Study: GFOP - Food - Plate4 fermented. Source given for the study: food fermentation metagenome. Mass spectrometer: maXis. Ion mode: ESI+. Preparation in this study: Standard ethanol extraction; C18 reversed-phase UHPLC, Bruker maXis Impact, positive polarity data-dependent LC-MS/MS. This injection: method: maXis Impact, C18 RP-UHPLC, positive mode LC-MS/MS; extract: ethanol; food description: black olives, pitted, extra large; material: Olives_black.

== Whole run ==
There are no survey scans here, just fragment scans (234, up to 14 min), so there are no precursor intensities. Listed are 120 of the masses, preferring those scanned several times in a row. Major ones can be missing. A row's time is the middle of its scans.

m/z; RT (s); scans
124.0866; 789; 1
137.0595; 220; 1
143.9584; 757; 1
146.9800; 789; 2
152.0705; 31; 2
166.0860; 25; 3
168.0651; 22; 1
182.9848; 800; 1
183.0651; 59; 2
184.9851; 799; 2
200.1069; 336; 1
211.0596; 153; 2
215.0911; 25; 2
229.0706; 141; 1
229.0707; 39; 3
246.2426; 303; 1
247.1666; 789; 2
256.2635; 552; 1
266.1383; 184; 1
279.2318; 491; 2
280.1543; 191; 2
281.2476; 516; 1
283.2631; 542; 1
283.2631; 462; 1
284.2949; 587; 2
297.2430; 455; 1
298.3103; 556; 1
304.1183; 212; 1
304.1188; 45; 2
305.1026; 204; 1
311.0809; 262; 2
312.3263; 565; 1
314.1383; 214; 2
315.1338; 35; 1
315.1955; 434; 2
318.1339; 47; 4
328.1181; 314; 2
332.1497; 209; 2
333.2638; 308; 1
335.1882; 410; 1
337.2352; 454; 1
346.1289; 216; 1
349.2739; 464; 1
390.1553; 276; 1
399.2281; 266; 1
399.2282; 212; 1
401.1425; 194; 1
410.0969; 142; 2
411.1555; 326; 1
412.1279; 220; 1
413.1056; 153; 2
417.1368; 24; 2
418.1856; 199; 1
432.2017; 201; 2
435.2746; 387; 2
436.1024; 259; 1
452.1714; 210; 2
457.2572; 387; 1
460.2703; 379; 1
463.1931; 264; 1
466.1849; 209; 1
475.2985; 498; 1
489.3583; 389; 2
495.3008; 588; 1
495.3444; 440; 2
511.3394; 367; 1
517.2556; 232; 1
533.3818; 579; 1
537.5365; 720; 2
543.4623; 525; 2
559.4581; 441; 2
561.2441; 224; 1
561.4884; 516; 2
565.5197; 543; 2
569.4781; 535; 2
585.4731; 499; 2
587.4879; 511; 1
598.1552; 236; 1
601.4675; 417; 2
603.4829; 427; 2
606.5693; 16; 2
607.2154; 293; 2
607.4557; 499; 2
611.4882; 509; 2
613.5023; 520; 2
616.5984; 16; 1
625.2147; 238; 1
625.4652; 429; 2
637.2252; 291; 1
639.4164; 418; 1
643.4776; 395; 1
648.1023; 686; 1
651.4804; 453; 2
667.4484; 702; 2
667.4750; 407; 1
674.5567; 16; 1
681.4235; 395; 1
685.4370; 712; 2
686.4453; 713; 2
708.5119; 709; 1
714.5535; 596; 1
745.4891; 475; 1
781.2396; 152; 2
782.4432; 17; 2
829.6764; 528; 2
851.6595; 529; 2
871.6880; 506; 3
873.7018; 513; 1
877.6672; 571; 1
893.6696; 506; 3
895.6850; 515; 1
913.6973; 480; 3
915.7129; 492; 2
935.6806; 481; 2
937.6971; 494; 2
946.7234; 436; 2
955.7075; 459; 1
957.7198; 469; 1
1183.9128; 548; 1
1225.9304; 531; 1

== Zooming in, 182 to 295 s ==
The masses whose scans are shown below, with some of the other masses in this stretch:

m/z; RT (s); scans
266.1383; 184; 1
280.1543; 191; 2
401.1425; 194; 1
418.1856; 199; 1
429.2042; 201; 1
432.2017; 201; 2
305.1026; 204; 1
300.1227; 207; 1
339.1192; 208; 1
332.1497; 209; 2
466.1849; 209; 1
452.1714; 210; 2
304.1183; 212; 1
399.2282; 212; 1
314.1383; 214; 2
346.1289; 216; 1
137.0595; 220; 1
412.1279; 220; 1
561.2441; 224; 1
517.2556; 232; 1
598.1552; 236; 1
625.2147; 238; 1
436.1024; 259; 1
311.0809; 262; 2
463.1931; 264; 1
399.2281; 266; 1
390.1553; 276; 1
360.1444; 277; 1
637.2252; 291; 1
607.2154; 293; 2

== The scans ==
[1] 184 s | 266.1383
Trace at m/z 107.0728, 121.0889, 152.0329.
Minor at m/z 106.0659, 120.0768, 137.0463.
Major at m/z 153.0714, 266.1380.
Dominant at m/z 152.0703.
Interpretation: Ion formula probably C14H20NO4+.
Peak assignments:
- 106.0659 C7H8N+
- 152.0703 C8H10NO2+
- 266.1380 C14H20NO4+ (precursor)

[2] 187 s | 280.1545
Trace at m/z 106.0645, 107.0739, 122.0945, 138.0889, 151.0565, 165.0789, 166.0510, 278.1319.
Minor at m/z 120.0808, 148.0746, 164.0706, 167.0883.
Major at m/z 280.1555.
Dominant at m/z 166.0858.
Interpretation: The ion is C15H22NO4+.
Peak assignments:
- 120.0808 C8H10N+
- 148.0746 C9H10NO+
- 164.0706 C9H10NO2+
- 166.0858 C9H12NO2+
- 280.1555 C15H22NO4+ (precursor)

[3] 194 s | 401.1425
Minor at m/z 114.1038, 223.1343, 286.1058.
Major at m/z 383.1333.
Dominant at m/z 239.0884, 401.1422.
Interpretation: Ion formula probably C16H26NaO10+.
Peak assignments:
- 239.0884 C10H16NaO5+
- 383.1333 C16H24NaO9+ (loss of H2O)
- 401.1422 C16H26NaO10+ (precursor)

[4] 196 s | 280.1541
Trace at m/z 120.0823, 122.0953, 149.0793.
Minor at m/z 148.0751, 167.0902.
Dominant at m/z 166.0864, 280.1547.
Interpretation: The ion is C15H22NO4+.
Peak assignments:
- 148.0751 C9H10NO+
- 166.0864 C9H12NO2+
- 280.1547 C15H22NO4+ (precursor)

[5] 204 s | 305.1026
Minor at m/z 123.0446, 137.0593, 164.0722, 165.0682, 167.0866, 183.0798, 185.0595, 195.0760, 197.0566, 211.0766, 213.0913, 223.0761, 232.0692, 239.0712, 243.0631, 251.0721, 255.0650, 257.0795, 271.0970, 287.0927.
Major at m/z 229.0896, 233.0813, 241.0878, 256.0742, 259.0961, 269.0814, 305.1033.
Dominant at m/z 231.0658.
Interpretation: Tentatively Protosappanin B, OCC1(O)COc2cc(O)ccc2-c2cc(O)c(O)cc2C1 (C16H16O6, [M+H]+).
Peak assignments:
- 123.0446 C7H7O2+
- 137.0593 C8H9O2+
- 183.0798 C13H11O+
- 185.0595 C12H9O2+
- 213.0913 C14H13O2+ (loss of C2H4O4)
- 223.0761 C15H11O2+
- 231.0658 C13H11O4+ (loss of C3H6O2)
- 233.0813 C13H13O4+ (loss of C3H4O2)
- 239.0712 C15H11O3+
- 255.0650 C15H11O4+
- 256.0742 C15H12O4+•
- 257.0795 C15H13O4+ (loss of CH4O2)
- 259.0961 C15H15O4+ (loss of CH2O2)
- 269.0814 C16H13O4+ (loss of 2 H2O)
- 287.0927 C16H15O5+ (loss of H2O)
- 305.1033 C16H17O6+ (precursor)
Chance of each structure for C16H16O6 [M+H]+:
- Protosappanin B, OCC1(O)COc2cc(O)ccc2-c2cc(O)c(O)cc2C1 (0.55)
- Dactylarin, COc1cc(O)c2c(c1)C(=O)C1=C(CC(O)C(C)(O)C1)C2=O (0.13)
- not listed (0.32)

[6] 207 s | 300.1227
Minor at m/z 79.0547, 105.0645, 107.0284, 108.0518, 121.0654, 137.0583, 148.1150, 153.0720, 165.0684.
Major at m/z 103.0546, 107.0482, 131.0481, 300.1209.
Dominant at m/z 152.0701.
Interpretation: The ion is C17H18NO4+.
Peak assignments:
- 79.0547 C6H7+
- 103.0546 C8H7+
- 107.0482 C7H7O+
- 121.0654 C8H9O+
- 131.0481 C9H7O+
- 152.0701 C8H10NO2+
- 300.1209 C17H18NO4+ (precursor)
Chance of each structure for C17H17NO4 [M+H]+:
- 3-[(2-phenoxyacetyl)amino]-3-phenylpropanoic acid, O=C(O)CC(NC(=O)COc1ccccc1)c1ccccc1 (0.06)
- COc1cccc(C=NC(Cc2ccccc2)C(=O)O)c1O (0.05)
- CC(=NC(Cc1ccccc1)C(=O)O)c1cc(O)ccc1O (0.04)
- CC(=NC(Cc1ccccc1)C(=O)O)c1ccc(O)cc1O (0.04)
- not listed (0.81)

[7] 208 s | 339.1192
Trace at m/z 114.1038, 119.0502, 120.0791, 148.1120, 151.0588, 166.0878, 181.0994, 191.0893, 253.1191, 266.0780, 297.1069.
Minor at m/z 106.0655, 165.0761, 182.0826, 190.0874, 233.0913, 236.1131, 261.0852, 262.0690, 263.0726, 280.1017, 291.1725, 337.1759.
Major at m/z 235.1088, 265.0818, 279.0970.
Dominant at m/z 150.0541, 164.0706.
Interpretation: Likely formula C15H18N2O7 ([M+H]+, ion C15H19N2O7+).
Peak assignments:
- 106.0655 C7H8N+
- 150.0541 C8H8NO2+
- 164.0706 C9H10NO2+
- 233.0913 C12H13N2O3+
- 235.1088 C12H15N2O3+
- 261.0852 C13H13N2O4+ (loss of C2H6O3)
- 265.0818 C12H13N2O5+ (loss of C3H6O2)
- 279.0970 C13H15N2O5+ (loss of C2H4O2)

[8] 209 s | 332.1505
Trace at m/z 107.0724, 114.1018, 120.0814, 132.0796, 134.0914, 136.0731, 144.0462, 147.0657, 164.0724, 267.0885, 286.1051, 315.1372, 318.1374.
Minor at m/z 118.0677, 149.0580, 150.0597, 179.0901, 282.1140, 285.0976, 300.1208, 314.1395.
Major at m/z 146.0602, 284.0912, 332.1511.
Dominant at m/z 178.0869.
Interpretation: Likely formula C18H21NO5 ([M+H]+, ion C18H22NO5+).
Peak assignments:
- 146.0602 C9H8NO+
- 178.0869 C10H12NO2+
- 282.1140 C17H16NO3+
- 284.0912 C16H14NO4+
- 300.1208 C17H18NO4+ (loss of CH4O)
- 314.1395 C18H20NO4+ (loss of H2O)
- 332.1511 C18H22NO5+ (precursor)

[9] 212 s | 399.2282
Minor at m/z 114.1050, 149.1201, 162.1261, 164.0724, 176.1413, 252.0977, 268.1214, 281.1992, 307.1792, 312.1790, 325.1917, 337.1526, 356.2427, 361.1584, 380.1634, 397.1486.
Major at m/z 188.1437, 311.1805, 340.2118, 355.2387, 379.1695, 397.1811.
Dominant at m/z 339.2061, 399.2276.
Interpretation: Losses from the precursor: CO2 to 355.2387, C2H4O2 to 339.2061.

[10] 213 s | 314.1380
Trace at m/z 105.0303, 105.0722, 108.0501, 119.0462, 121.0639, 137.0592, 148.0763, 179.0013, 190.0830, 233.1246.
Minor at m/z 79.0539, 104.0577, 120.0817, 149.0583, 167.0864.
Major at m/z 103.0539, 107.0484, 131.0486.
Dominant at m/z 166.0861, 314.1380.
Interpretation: The ion is C18H20NO4+.
Peak assignments:
- 79.0539 C6H7+
- 103.0539 C8H7+
- 107.0484 C7H7O+
- 120.0817 C8H10N+
- 131.0486 C9H7O+
- 166.0861 C9H12NO2+
- 167.0864 C13H11+
- 314.1380 C18H20NO4+ (precursor)

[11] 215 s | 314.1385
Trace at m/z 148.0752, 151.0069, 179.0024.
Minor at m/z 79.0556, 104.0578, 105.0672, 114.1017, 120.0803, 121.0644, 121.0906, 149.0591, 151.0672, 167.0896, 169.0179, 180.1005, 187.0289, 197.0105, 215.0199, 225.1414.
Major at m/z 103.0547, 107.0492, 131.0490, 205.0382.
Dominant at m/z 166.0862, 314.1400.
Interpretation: The ion is C18H20NO4+.
Peak assignments:
- 103.0547 C8H7+
- 107.0492 C7H7O+
- 120.0803 C8H10N+
- 121.0644 C8H9O+
- 131.0490 C9H7O+
- 149.0591 C9H9O2+
- 166.0862 C9H12NO2+
- 314.1400 C18H20NO4+ (precursor)

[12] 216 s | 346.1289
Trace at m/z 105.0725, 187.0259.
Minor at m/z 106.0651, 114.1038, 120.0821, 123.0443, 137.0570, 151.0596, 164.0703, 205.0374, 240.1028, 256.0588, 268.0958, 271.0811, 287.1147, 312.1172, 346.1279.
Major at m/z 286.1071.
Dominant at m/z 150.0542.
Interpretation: Likely formula C18H19NO6 ([M+H]+, ion C18H20NO6+).
Peak assignments:
- 106.0651 C7H8N+
- 123.0443 C7H7O2+
- 150.0542 C8H8NO2+
- 164.0703 C9H10NO2+
- 240.1028 C15H14NO2+
- 256.0588 C14H10NO4+ (loss of C4H10O2)
- 268.0958 C16H14NO3+ (loss of C2H6O3)
- 286.1071 C16H16NO4+ (loss of C2H4O2)
- 346.1279 C18H20NO6+ (precursor)

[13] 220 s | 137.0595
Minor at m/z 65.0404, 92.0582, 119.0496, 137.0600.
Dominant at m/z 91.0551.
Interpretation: Likely formula C8H8O2 ([M+H]+, ion C8H9O2+).
Peak assignments:
- 91.0551 C7H7+ (loss of CH2O2)
- 119.0496 C8H7O+ (loss of H2O)
- 137.0600 C8H9O2+ (precursor)
Chance of each structure for C8H8O2 [M+H]+:
- 3,4-Dihydroxystyrene, C=Cc1ccc(O)c(O)c1 (0.16)
- 2-hydroxy-3-methylcyclohepta-2,4,6-trien-1-one, Cc1ccccc(=O)c1O (0.04)
- 2'-Hydroxyacetophenone, CC(=O)c1ccccc1O (0.03)
- Phenylacetic acid, O=C(O)Cc1ccccc1 (0.03)
- not listed (0.74)

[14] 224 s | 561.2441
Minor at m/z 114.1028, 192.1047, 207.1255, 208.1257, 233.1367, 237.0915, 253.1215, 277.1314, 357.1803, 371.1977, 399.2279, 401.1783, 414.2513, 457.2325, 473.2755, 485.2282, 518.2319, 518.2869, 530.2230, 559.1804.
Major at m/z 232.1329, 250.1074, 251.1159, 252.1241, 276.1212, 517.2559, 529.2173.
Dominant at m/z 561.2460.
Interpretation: Losses from the precursor: CH4O to 529.2173, CO2 to 517.2559.

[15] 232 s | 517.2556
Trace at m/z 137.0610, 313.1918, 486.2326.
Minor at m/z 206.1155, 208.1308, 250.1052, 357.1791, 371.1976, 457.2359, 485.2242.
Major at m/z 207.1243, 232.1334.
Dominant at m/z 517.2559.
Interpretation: Losses from the precursor: C2H4O2 to 457.2359, C6H10O4 to 371.1976.

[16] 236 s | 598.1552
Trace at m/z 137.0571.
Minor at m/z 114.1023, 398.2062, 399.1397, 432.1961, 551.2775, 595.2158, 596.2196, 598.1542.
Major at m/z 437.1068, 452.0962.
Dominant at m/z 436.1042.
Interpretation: Losses from the precursor: C6H10O4 to 452.0962, C6H10O5 to 436.1042.

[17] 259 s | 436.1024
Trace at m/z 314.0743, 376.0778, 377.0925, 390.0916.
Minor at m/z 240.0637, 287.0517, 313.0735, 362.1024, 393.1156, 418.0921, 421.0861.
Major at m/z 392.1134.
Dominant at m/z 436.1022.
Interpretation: Losses from the precursor: H2O to 418.0921, CO2 to 392.1134, C2H2O3 to 362.1024.

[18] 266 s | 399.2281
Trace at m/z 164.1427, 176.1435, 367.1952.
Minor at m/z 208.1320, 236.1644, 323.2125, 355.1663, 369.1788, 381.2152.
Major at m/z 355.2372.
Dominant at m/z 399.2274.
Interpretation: Likely formula C23H30N2O4 ([M+H]+, ion C23H31N2O4+).
Peak assignments:
- 164.1427 C11H18N+
- 176.1435 C12H18N+
- 208.1320 C12H18NO2+
- 236.1644 C14H22NO2+
- 323.2125 C21H27N2O+ (loss of C2H4O3)
- 355.1663 C20H23N2O4+ (loss of C3H8)
- 355.2372 C22H31N2O2+ (loss of CO2)
- 369.1788 C21H25N2O4+ (loss of C2H6)
- 381.2152 C23H29N2O3+ (loss of H2O)
- 399.2274 C23H31N2O4+ (precursor)

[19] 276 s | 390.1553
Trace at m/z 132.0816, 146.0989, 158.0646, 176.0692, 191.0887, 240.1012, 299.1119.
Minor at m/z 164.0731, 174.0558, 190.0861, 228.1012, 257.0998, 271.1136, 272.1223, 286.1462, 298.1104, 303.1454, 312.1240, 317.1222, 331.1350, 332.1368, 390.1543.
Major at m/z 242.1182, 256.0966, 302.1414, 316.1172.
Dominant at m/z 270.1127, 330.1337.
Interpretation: Likely formula C20H23NO7 ([M+H]+, ion C20H24NO7+).
Peak assignments:
- 174.0558 C10H8NO2+
- 190.0861 C11H12NO2+
- 228.1012 C14H14NO2+
- 242.1182 C15H16NO2+
- 256.0966 C15H14NO3+
- 270.1127 C16H16NO3+
- 312.1240 C18H18NO4+ (loss of C2H6O3)
- 316.1172 C17H18NO5+ (loss of C3H6O2)
- 330.1337 C18H20NO5+ (loss of C2H4O2)
- 390.1543 C20H24NO7+ (precursor)

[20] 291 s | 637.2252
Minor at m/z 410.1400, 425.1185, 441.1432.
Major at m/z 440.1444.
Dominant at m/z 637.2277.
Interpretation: Likely formula C32H38O12 ([M+Na]+, ion C32H38NaO12+).
Peak assignments:
- 425.1185 C21H22NaO8+
- 637.2277 C32H38NaO12+ (precursor)
Chance of each structure for C32H38O12 [M+Na]+:
- buddlenol C, COc1cc(C(O)C(CO)Oc2c(OC)cc(C3OCC4C(c5cc(OC)c(O)c(OC)c5)OCC34)cc2OC)ccc1O (0.43)
- COc1cc(C(O)C(OC)Oc2c(OC)cc(C3OCC4C(c5cc(OC)c(O)c(OC)c5)OCC34)cc2OC)ccc1O (0.11)
- COc1cc(C2OCC3C(c4cc(OC)c(OC(CO)C(O)c5cccc(O)c5OC)c(OC)c4)OCC23)cc(OC)c1O (0.07)
- COc1ccc(C(O)C(CO)Oc2c(OC)cc(C3OCC4C(c5cc(OC)c(O)c(OC)c5)OCC34)cc2OC)cc1O (0.07)
- COc1cc(C(O)C(CO)Oc2c(OC)cc(C3OC(c4cc(OC)c(O)c(OC)c4)C4COCC34)cc2OC)ccc1O (0.03)
- not listed (0.29)

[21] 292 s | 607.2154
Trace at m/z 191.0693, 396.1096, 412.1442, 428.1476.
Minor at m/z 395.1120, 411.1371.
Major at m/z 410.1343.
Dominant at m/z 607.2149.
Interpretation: Likely formula C31H36O11 ([M+Na]+, ion C31H36NaO11+). Likely class: Furanoid lignans.
Chance of each structure for C31H36O11 [M+Na]+:
- buddlenol B, COc1cc(C(O)C(CO)Oc2c(OC)cc(C3Oc4c(OC)cc(C=CCO)cc4C3CO)cc2OC)ccc1O (0.25)
- Hedyotol C, COc1cc(C(O)C(CO)Oc2c(OC)cc(C3OCC4C(c5ccc(O)c(OC)c5)OCC34)cc2OC)ccc1O (0.23)
- not listed (0.52)

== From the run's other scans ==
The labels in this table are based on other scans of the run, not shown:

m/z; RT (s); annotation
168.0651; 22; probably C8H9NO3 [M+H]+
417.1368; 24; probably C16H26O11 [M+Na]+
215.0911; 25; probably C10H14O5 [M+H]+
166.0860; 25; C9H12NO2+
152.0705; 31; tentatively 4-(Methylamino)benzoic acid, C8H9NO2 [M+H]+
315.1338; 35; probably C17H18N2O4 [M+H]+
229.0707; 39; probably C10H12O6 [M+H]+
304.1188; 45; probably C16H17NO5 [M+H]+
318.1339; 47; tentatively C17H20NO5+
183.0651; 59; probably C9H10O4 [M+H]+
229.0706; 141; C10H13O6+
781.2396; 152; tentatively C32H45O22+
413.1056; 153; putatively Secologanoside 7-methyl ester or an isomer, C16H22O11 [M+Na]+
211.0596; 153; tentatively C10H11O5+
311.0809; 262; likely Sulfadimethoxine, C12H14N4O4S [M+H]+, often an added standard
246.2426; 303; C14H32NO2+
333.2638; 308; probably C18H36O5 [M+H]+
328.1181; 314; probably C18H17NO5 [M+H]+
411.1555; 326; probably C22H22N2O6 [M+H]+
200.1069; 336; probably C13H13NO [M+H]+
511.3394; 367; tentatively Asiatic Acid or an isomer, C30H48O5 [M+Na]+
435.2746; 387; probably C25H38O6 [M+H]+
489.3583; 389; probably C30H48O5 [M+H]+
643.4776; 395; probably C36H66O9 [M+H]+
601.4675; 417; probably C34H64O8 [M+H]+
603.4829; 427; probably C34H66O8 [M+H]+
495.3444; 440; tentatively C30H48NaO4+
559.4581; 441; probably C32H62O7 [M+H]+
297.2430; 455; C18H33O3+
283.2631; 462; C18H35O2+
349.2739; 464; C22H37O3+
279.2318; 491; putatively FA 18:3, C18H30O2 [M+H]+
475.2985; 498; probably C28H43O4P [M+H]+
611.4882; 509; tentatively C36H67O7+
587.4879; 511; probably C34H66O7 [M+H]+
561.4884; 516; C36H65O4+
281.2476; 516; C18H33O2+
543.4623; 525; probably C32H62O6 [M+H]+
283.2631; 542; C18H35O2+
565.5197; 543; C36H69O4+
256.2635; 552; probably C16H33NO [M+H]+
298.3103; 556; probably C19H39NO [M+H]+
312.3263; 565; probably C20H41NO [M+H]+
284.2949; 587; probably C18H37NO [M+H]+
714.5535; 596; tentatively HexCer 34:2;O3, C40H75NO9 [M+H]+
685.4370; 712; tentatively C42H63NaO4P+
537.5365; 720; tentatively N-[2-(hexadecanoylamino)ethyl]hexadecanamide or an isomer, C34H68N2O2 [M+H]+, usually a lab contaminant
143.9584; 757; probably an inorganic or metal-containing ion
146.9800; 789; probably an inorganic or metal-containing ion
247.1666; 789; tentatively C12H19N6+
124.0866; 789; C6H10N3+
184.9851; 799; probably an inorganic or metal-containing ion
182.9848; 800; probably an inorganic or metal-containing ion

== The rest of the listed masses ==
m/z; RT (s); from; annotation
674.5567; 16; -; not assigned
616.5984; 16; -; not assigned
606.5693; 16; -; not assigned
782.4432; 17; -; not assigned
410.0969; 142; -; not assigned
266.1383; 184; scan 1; tentatively C14H20NO4+
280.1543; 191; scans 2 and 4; C15H22NO4+
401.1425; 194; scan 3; tentatively C16H26NaO10+
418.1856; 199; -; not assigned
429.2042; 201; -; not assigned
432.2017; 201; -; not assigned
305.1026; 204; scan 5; tentatively Protosappanin B, C16H16O6 [M+H]+
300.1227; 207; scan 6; C17H18NO4+
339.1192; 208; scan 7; probably C15H18N2O7 [M+H]+
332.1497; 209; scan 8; probably C18H21NO5 [M+H]+
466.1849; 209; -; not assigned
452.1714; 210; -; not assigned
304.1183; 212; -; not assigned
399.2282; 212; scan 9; not assigned
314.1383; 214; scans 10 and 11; C18H20NO4+
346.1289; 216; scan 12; probably C18H19NO6 [M+H]+
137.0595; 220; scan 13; probably C8H8O2 [M+H]+
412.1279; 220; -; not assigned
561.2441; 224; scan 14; not assigned
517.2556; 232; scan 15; not assigned
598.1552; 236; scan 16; not assigned
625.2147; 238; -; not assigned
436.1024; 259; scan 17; not assigned
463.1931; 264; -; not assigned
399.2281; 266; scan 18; probably C23H30N2O4 [M+H]+
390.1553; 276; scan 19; probably C20H23NO7 [M+H]+
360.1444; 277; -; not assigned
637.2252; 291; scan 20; probably C32H38O12 [M+Na]+
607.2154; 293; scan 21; probably C31H36O11 [M+Na]+
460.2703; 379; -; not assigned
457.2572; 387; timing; probably [M+Na]+ of the molecule that gives 435.2746 (C25H38O6)
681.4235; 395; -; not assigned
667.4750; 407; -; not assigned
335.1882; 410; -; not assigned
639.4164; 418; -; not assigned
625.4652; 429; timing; probably [M+Na]+ of the molecule that gives 603.4829 (C34H66O8)
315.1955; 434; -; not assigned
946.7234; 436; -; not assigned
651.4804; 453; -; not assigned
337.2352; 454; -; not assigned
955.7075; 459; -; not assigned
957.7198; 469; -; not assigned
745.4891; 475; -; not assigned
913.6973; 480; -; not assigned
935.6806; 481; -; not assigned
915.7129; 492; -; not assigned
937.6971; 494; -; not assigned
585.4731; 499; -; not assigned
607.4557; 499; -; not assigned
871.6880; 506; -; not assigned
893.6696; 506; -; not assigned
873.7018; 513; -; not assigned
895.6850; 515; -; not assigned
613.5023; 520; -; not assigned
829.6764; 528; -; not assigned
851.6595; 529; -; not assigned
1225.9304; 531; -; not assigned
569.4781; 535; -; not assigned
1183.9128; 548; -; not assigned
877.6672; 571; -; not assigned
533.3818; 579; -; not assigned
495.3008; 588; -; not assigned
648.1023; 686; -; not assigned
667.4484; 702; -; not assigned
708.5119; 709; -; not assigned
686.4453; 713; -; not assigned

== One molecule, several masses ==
- At 387 s, 2 masses probably come from one molecule, C25H38O6: 435.2746 [M+H]+ and 457.2572 [M+Na]+.
- At 427 s, 2 masses probably come from one molecule, C34H66O8: 603.4829 [M+H]+ and 625.4652 [M+Na]+.